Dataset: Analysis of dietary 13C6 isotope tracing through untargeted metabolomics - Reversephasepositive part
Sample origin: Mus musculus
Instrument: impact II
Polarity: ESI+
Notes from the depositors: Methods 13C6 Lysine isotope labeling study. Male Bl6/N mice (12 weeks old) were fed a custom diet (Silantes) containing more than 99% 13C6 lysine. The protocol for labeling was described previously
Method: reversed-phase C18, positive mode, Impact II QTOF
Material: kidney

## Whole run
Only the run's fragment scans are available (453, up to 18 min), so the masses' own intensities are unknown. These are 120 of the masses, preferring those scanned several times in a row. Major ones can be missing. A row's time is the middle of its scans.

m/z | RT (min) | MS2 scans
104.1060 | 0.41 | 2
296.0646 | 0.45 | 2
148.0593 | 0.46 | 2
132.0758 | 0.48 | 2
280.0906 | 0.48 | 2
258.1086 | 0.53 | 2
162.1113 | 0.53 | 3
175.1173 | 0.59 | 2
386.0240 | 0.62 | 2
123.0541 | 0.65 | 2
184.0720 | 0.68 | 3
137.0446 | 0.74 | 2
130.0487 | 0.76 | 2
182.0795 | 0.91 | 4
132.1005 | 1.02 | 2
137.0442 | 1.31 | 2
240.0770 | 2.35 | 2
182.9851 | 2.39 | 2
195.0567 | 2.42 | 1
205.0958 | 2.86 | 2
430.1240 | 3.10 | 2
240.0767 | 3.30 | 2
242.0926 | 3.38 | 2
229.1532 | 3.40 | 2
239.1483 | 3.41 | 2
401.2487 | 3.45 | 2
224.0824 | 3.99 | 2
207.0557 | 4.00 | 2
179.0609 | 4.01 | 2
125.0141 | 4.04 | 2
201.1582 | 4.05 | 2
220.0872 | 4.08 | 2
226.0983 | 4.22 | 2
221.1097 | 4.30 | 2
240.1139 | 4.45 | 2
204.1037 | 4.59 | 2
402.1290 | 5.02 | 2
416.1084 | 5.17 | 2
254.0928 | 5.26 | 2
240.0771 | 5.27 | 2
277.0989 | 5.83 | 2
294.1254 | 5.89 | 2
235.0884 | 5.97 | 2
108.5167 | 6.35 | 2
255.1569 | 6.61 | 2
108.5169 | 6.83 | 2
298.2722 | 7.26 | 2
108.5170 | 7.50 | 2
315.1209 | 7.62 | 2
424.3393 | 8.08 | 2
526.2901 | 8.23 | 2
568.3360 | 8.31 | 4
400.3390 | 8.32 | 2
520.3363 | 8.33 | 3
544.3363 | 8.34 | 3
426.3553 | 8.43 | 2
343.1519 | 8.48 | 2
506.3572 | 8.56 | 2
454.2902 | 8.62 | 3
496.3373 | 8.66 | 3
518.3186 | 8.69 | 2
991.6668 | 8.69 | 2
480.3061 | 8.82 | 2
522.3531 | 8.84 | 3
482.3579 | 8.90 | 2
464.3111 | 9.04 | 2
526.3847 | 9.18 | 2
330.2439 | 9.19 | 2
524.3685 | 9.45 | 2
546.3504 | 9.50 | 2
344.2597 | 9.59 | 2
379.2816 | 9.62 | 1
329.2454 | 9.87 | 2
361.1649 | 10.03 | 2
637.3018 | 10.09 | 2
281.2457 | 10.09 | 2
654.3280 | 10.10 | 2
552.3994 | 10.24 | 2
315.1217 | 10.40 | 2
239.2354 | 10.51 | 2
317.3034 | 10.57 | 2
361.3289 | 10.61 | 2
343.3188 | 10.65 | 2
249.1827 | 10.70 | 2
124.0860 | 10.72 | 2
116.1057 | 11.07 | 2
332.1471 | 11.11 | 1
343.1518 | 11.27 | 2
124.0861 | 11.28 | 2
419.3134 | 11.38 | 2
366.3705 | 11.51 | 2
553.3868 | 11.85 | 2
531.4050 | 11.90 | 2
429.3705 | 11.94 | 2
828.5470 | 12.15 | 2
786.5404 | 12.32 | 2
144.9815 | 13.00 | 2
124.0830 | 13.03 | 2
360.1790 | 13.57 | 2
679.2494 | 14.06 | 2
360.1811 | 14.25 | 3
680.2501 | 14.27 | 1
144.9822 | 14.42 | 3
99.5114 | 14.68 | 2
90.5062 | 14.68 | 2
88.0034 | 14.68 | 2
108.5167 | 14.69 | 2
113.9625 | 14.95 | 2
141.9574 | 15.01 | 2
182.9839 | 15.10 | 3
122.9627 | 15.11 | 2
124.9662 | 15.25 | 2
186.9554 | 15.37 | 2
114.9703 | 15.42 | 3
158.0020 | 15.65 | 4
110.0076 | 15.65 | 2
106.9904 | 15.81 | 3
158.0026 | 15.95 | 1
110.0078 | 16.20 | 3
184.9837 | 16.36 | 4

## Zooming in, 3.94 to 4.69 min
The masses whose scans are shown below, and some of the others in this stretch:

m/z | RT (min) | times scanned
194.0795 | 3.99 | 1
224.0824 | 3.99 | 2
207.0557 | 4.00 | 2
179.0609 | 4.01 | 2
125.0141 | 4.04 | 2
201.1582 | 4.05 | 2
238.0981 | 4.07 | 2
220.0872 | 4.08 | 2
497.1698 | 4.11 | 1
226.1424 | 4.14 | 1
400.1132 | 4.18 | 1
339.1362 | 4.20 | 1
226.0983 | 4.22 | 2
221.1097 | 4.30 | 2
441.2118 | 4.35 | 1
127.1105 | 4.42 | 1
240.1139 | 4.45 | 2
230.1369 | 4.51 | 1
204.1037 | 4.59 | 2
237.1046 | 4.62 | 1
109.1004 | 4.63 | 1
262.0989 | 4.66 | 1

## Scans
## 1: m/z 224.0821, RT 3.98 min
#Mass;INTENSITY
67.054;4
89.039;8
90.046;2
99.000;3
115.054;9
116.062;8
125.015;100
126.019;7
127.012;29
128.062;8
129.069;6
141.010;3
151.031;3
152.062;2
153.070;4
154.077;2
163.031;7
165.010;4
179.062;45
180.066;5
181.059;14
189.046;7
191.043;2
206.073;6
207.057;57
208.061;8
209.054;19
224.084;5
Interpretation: Ion formula C12H15ClNO+; adduct and structure open. Class: Benzene and substituted derivatives.
Peak assignments:
m/z 224.084 C12H15ClNO+ (precursor)
m/z 207.057 C12H12ClO+ (NH3 lost)
m/z 206.073 C12H13ClN+ (H2O lost)
m/z 189.046 C12H10Cl+ (H2O + NH3 lost)
m/z 179.062 C11H12Cl+ (CH3NO lost)
m/z 165.010 C9H6ClO+ (C3H9N lost)
m/z 163.031 C10H8Cl+ (C2H7NO lost)
m/z 129.069 C10H9+ (C2H6ClNO lost)
m/z 125.015 C7H6Cl+ (C5H9NO lost)
m/z 115.054 C9H7+
m/z 89.039 C7H5+

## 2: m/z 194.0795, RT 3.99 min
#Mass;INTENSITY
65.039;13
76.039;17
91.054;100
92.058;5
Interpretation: Tentatively Phenylacetylglycine, O=C(O)CNC(=O)Cc1ccccc1 (C10H11NO3, [M+H]+).
Peak assignments:
m/z 91.054 C7H7+
m/z 76.039 C2H6NO2+
m/z 65.039 C5H5+
Possible structures for C10H11NO3 [M+H]+ (probability):
Phenylacetylglycine, O=C(O)CNC(=O)Cc1ccccc1, p=0.58
not listed, p=0.42

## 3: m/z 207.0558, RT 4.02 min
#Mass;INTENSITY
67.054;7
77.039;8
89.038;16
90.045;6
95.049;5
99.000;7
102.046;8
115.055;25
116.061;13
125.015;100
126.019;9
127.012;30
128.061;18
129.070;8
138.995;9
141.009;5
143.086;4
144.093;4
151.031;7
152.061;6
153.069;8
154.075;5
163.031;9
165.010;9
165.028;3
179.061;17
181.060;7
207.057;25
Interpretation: Best ion formula, uncertain: C12H12ClO+. May be an in-source fragment.
Peak assignments:
m/z 207.057 C12H12ClO+ (precursor)
m/z 179.061 C11H12Cl+ (CO lost)
m/z 165.010 C9H6ClO+ (C3H6 lost)
m/z 163.031 C10H8Cl+ (C2H4O lost)
m/z 153.069 C12H9+
m/z 151.031 C9H8Cl+ (C3H4O lost)
m/z 141.009 C7H6ClO+ (C5H6 lost)
m/z 138.995 C7H4ClO+ (C5H8 lost)
m/z 129.070 C10H9+ (C2H3ClO lost)
m/z 128.061 C10H8+•
m/z 125.015 C7H6Cl+ (C5H6O lost)
m/z 115.055 C9H7+ (C3H5ClO lost)
m/z 99.000 C5H4Cl+
m/z 95.049 C6H7O+
m/z 89.038 C7H5+
m/z 77.039 C6H5+
m/z 67.054 C5H7+

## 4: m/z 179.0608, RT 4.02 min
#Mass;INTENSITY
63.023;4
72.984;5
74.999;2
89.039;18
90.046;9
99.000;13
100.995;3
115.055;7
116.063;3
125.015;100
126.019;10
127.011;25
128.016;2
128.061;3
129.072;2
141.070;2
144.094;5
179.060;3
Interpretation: Ion formula C11H12Cl+; adduct and structure open. Class: Benzene and substituted derivatives. May be an in-source fragment.
Peak assignments:
m/z 125.015 C7H6Cl+ (C4H6 lost)
m/z 115.055 C9H7+ (C2H5Cl lost)
m/z 99.000 C5H4Cl+ (C6H8 lost)
m/z 89.039 C7H5+ (C4H7Cl lost)
m/z 72.984 C3H2Cl+
m/z 63.023 C5H3+

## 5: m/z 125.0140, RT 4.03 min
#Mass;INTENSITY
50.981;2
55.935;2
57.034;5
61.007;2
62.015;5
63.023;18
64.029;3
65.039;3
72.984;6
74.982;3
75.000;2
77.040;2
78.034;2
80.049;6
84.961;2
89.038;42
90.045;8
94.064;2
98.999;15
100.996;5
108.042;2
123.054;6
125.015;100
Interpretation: Ion formula C7H6Cl+; adduct and structure open.
Peak assignments:
m/z 125.015 C7H6Cl+ (precursor)
m/z 98.999 C5H4Cl+ (C2H2 lost)
m/z 90.045 C7H6+•
m/z 89.038 C7H5+ (HCl lost)
m/z 75.000 C3H4Cl+ (C4H2 lost)
m/z 72.984 C3H2Cl+ (C4H4 lost)
m/z 65.039 C5H5+ (C2HCl lost)
m/z 63.023 C5H3+ (C2H3Cl lost)

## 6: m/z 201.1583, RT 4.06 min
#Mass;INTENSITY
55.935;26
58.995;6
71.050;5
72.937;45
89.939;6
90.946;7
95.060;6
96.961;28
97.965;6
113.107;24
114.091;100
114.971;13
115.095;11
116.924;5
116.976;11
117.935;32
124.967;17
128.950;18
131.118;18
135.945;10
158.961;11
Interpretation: Best ion formula, uncertain: C10H21N2O2+. Some main peaks are unassigned, so the spectrum may be mixed.

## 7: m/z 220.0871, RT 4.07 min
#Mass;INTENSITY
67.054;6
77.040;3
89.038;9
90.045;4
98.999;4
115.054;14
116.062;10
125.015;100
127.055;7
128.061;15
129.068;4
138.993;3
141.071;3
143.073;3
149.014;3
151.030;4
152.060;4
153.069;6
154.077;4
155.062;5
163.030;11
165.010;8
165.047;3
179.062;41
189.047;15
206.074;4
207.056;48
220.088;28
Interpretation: Best ion formula, uncertain: C13H15ClN+. Class: Benzene and substituted derivatives.
Peak assignments:
m/z 220.088 C13H15ClN+ (precursor)
m/z 189.047 C12H10Cl+ (CH5N lost)
m/z 179.062 C11H12Cl+ (C2H3N lost)
m/z 163.030 C10H8Cl+ (C3H7N lost)
m/z 155.062 C9H12Cl+ (C4H3N lost)
m/z 151.030 C9H8Cl+ (C4H7N lost)
m/z 128.061 C10H8+•
m/z 127.055 C10H7+ (C3H8ClN lost)
m/z 125.015 C7H6Cl+ (C6H9N lost)
m/z 115.054 C9H7+
m/z 89.038 C7H5+
m/z 67.054 C5H7+

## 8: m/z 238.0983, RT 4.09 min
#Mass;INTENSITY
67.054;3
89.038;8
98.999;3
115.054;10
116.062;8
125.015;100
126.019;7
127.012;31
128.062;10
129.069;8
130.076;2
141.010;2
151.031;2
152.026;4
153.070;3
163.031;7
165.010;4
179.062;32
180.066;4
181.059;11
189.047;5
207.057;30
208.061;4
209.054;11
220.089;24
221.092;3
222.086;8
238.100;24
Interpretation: Likely Ketamine, CNC1(c2ccccc2Cl)CCCCC1=O or a close isomer (C13H16ClNO, [M+H]+). Class: Benzene and substituted derivatives.
Peak assignments:
m/z 238.100 C13H17ClNO+ (precursor)
m/z 220.089 C13H15ClN+ (H2O lost)
m/z 207.057 C12H12ClO+ (CH5N lost)
m/z 189.047 C12H10Cl+
m/z 179.062 C11H12Cl+ (C2H5NO lost)
m/z 163.031 C10H8Cl+ (C3H9NO lost)
m/z 152.026 C8H7ClN+ (C5H10O lost)
m/z 129.069 C10H9+
m/z 128.062 C10H8+•
m/z 125.015 C7H6Cl+
m/z 115.054 C9H7+
m/z 89.038 C7H5+
Possible structures for C13H16ClNO [M+H]+ (probability):
Ketamine, CNC1(c2ccccc2Cl)CCCCC1=O, p=0.41
1-(2-chlorophenyl)-2-methyliminocyclohexan-1-ol, CN=C1CCCCC1(O)c1ccccc1Cl, p=0.16
2-(2-chlorophenyl)-3-(methylamino)cyclohexan-1-one, CNC1CCCC(=O)C1c1ccccc1Cl, p=0.04
not listed, p=0.39

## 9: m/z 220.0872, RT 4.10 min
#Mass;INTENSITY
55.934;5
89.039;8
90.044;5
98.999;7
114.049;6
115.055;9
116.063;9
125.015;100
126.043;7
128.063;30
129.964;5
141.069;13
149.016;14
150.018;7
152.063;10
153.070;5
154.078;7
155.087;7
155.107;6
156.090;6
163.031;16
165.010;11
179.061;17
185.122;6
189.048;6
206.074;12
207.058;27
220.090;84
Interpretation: Tentatively Ketamine, CNC1(c2ccccc2Cl)CCCCC1=O (C13H16ClNO, [M+H-H2O]+). Class: Benzene and substituted derivatives.
Peak assignments:
m/z 220.090 C13H15ClN+ (precursor)
m/z 206.074 C12H13ClN+ (CH2 lost)
m/z 179.061 C11H12Cl+ (C2H3N lost)
m/z 163.031 C10H8Cl+ (C3H7N lost)
m/z 141.069 C11H9+ (C2H6ClN lost)
m/z 128.063 C10H8+•
m/z 125.015 C7H6Cl+ (C6H9N lost)
m/z 115.055 C9H7+
m/z 98.999 C5H4Cl+
m/z 89.039 C7H5+
Possible structures for C13H16ClNO [M+H-H2O]+ (probability):
Ketamine, CNC1(c2ccccc2Cl)CCCCC1=O, p=0.67
1-(2-chlorophenyl)-2-methyliminocyclohexan-1-ol, CN=C1CCCCC1(O)c1ccccc1Cl, p=0.04
not listed, p=0.29

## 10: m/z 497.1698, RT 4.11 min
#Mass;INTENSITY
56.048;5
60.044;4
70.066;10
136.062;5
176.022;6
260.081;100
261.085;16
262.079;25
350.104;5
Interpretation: Appears at about the same time as scan 9, and together they fit one molecule, C13H16ClNO, as [M+H-H2O]+ there and [2M+Na]+ here. Tentatively Ketamine, CNC1(c2ccccc2Cl)CCCCC1=O (C13H16ClNO, [2M+Na]+). Class: Benzene and substituted derivatives. This ion alone may not settle the call.
Peak assignments:
m/z 350.104 C17H23Cl2NNaO+
m/z 260.081 C13H16ClNNaO+
m/z 70.066 C4H8N+
m/z 60.044 C2H6NO+

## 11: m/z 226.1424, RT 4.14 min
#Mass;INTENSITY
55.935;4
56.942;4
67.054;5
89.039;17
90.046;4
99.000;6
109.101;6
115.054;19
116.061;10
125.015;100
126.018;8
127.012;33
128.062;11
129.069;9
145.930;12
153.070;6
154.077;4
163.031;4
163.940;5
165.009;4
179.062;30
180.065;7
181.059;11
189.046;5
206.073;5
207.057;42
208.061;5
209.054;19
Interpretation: Ion formula C12H20NO3+; adduct and structure open. This scan alone may not settle the call. Some main peaks are unassigned, so the spectrum may be mixed.

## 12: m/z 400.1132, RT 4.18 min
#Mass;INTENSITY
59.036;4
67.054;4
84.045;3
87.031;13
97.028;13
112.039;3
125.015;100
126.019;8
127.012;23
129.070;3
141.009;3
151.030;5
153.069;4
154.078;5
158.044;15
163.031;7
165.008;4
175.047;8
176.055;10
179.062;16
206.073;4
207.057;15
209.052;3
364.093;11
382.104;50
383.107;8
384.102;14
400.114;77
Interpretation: Mass differences fit H2O to 382.104, 2 H2O to 364.093. Low-mass fragments fit 97.028 C5H5O2+.

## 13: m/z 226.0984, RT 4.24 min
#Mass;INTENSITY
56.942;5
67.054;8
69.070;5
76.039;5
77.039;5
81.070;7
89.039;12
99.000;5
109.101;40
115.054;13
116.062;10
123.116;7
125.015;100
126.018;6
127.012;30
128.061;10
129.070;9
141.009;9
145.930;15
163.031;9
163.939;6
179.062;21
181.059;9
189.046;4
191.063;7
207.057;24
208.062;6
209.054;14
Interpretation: Best ion formula, uncertain: C12H17ClNO+. The call may need more than this one scan.
Peak assignments:
m/z 191.063 C12H12Cl+ (H2O + NH3 lost)
m/z 179.062 C11H12Cl+ (CH5NO lost)
m/z 163.031 C10H8Cl+
m/z 141.009 C7H6ClO+ (C5H11N lost)
m/z 129.070 C10H9+
m/z 128.061 C10H8+•
m/z 125.015 C7H6Cl+
m/z 123.116 C9H15+
m/z 115.054 C9H7+
m/z 109.101 C8H13+
m/z 99.000 C5H4Cl+
m/z 89.039 C7H5+
m/z 81.070 C6H9+
m/z 77.039 C6H5+
m/z 69.070 C5H9+
m/z 67.054 C5H7+

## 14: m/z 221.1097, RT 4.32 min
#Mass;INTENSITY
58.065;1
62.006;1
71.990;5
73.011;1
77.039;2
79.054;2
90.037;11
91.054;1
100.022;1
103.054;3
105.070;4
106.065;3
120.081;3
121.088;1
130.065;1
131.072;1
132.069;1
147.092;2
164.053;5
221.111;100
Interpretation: Putatively Xylazine (C12H16N2S, [M+H]+): C1CN=C(Nc2c(C)cccc2C)SC1. Compound class: Benzenoids / Benzene and substituted derivatives.
Peak assignments:
m/z 221.111 C12H17N2S+ (precursor)
m/z 164.053 C9H10NS+ (C3H7N lost)
m/z 147.092 C9H11N2+ (C3H6S lost)
m/z 130.065 C9H8N+ (C3H9NS lost)
m/z 121.088 C8H11N+•
m/z 120.081 C8H10N+
m/z 106.065 C7H8N+
m/z 105.070 C8H9+
m/z 103.054 C8H7+
m/z 100.022 C4H6NS+
m/z 90.037 C3H8NS+
m/z 73.011 C3H5S+
m/z 71.990 C2H2NS+
m/z 62.006 CH4NS+
m/z 58.065 C3H8N+

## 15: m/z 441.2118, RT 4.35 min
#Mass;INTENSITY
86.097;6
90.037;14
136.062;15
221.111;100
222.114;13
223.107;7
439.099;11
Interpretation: Elutes with scan 14, and together they fit one molecule, C12H16N2S, as [M+H]+ there and [2M+H]+ here. [2M+H]+ of C12H16N2S, probably Xylazine, Cc1cccc(C)c1NC1=NCCCS1. Class: Benzene and substituted derivatives. This ion alone may not settle the call.
Peak assignments:
m/z 221.111 C12H17N2S+
m/z 90.037 C3H8NS+
m/z 86.097 C5H12N+

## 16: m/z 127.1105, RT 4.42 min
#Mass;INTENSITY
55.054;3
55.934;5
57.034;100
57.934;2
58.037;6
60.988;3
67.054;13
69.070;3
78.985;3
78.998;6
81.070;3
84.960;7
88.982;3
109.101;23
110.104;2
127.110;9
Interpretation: C8H15O+; most likely C8H14O as [M+H]+. No structure assigned. Class: Organooxygen compounds.
Peak assignments:
m/z 127.110 C8H15O+ (precursor)
m/z 109.101 C8H13+ (H2O lost)
m/z 67.054 C5H7+ (C3H8O lost)
m/z 57.034 C3H5O+ (C5H10 lost)
Possible structures for C8H14O [M+H]+ (probability):
octenal, CCCCCC=CC=O, p=0.48
oct-6-en-3-one, CC=CCCC(=O)CC, p=0.07
5-methylhept-2-enal, CCC(C)CC=CC=O, p=0.03
not listed, p=0.42

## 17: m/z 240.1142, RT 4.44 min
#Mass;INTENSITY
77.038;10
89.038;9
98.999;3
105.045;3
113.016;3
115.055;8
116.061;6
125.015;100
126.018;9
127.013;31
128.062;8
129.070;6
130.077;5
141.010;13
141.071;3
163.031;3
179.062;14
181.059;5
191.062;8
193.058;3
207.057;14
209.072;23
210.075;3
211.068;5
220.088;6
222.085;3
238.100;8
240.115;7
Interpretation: Best ion formula, uncertain: C13H19ClNO+.
Peak assignments:
m/z 240.115 C13H19ClNO+ (precursor)
m/z 209.072 C12H14ClO+ (CH5N lost)
m/z 191.062 C12H12Cl+
m/z 179.062 C11H12Cl+ (C2H7NO lost)
m/z 141.010 C7H6ClO+ (C6H13N lost)
m/z 129.070 C10H9+
m/z 125.015 C7H6Cl+
m/z 115.055 C9H7+
m/z 89.038 C7H5+
m/z 77.038 C6H5+

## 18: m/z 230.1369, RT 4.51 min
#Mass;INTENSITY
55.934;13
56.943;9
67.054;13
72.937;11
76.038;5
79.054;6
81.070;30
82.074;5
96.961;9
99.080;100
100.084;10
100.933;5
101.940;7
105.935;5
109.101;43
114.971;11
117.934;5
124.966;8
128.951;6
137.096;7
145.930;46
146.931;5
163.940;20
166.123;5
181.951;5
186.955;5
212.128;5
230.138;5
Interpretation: Ion formula C11H20NO4+; adduct and structure open. Class: Carboxylic acids and derivatives.
Peak assignments:
m/z 230.138 C11H20NO4+ (precursor)
m/z 212.128 C11H18NO3+ (H2O lost)
m/z 166.123 C10H16NO+ (CH2O2 + H2O lost)
m/z 137.096 C9H13O+ (C2H7NO3 lost)
m/z 109.101 C8H13+
m/z 99.080 C6H11O+
m/z 81.070 C6H9+
m/z 79.054 C6H7+
m/z 76.038 C2H6NO2+
m/z 67.054 C5H7+

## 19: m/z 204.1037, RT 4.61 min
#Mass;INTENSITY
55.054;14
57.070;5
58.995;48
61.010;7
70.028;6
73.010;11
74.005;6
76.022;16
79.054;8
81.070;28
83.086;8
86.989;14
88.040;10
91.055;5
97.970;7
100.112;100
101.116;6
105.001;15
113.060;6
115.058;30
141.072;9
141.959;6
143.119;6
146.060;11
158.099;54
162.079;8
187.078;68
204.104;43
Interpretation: C9H18NO2S+; most likely C9H17NO2S as [M+H]+. No structure assigned. Class: Carboxylic acids and derivatives.
Peak assignments:
m/z 204.104 C9H18NO2S+ (precursor)
m/z 187.078 C9H15O2S+ (NH3 lost)
m/z 158.099 C8H16NS+ (CH2O2 lost)
m/z 141.072 C8H13S+ (CH5NO2 lost)
m/z 115.058 C6H11S+ (C3H7NO2 lost)
m/z 113.060 C6H9O2+ (C3H9NS lost)
m/z 105.001 C3H5O2S+ (C6H13N lost)
m/z 100.112 C6H14N+
m/z 91.055 C7H7+
m/z 88.040 C3H6NO2+
m/z 86.989 C3H3OS+
m/z 83.086 C6H11+
m/z 81.070 C6H9+
m/z 79.054 C6H7+
m/z 76.022 C2H6NS+
m/z 74.005 C2H4NS+
m/z 73.010 C3H5S+
m/z 70.028 C3H4NO+
m/z 61.010 C2H5S+
m/z 58.995 C2H3S+
m/z 57.070 C4H9+
m/z 55.054 C4H7+
Possible structures for C9H17NO2S [M+H]+ (probability):
2-pentyl-1,3-thiazolidine-4-carboxylic acid, CCCCCC1NC(C(=O)O)CS1, p=0.27
2-pentan-2-yl-1,3-thiazolidine-4-carboxylic acid, CCCC(C)C1NC(C(=O)O)CS1, p=0.12
CC(C)CCC1NC(C(=O)O)CS1 (in silico), p=0.04
CCC(C)CC1NC(C(=O)O)CS1 (in silico), p=0.03
not listed, p=0.54

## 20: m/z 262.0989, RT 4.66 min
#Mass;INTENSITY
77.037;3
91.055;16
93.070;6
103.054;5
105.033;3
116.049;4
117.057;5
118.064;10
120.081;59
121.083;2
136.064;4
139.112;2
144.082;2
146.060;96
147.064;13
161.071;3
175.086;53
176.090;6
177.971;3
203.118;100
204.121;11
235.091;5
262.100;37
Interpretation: Tentative formulas, best first: C13H16N3OS+, score 0.87. Top candidate: [M+H]+ of C13H15N3OS. If C13H16N3OS+: fragment formulas: 235.091 C12H15N2OS+, 203.118 C12H15N2O+, 175.086 C10H11N2O+, 146.060 C9H8NO+, 120.081 C8H10N+, 118.064 C8H8N+, 116.049 C8H6N+, 103.054 C8H7+, 93.070 C7H9+, 91.055 C7H7+.

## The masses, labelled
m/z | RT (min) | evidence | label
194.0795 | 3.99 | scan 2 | tentatively Phenylacetylglycine, C10H11NO3 [M+H]+
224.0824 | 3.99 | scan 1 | C12H15ClNO+
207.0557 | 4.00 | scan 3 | tentatively C12H12ClO+
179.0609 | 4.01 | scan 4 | C11H12Cl+
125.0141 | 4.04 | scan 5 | C7H6Cl+
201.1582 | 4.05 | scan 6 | tentatively C10H21N2O2+ (the spectrum may be mixed)
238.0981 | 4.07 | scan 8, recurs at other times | likely Ketamine or an isomer, C13H16ClNO [M+H]+ (perhaps background, or a peak's tail)
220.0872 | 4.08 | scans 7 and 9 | tentatively Ketamine, C13H16ClNO [M+H-H2O]+
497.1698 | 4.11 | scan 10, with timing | probably [2M+Na]+ of the molecule that gives 220.0872 (tentatively Ketamine)
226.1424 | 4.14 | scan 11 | probably C12H20NO3+ (the spectrum may be mixed)
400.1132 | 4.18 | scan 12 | unlabelled
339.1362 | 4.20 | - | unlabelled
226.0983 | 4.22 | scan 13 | tentatively C12H17ClNO+
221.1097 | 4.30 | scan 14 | putatively Xylazine, C12H16N2S [M+H]+
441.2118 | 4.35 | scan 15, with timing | probably [2M+H]+ of the molecule that gives 221.1097 (putatively Xylazine)
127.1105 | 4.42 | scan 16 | probably C8H14O [M+H]+
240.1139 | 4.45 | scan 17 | tentatively C13H19ClNO+
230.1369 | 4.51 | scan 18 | C11H20NO4+
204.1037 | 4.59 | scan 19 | probably C9H17NO2S [M+H]+
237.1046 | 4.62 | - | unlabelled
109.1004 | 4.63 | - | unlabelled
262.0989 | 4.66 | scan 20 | unlabelled

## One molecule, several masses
- At 4.08 min, 2 masses probably come from one molecule, tentatively Ketamine (C13H16ClNO): 220.0872 [M+H-H2O]+ and 497.1698 [2M+Na]+.
- At 4.30 min, 2 masses probably come from one molecule, putatively Xylazine (C12H16N2S): 221.1097 [M+H]+ and 441.2118 [2M+H]+.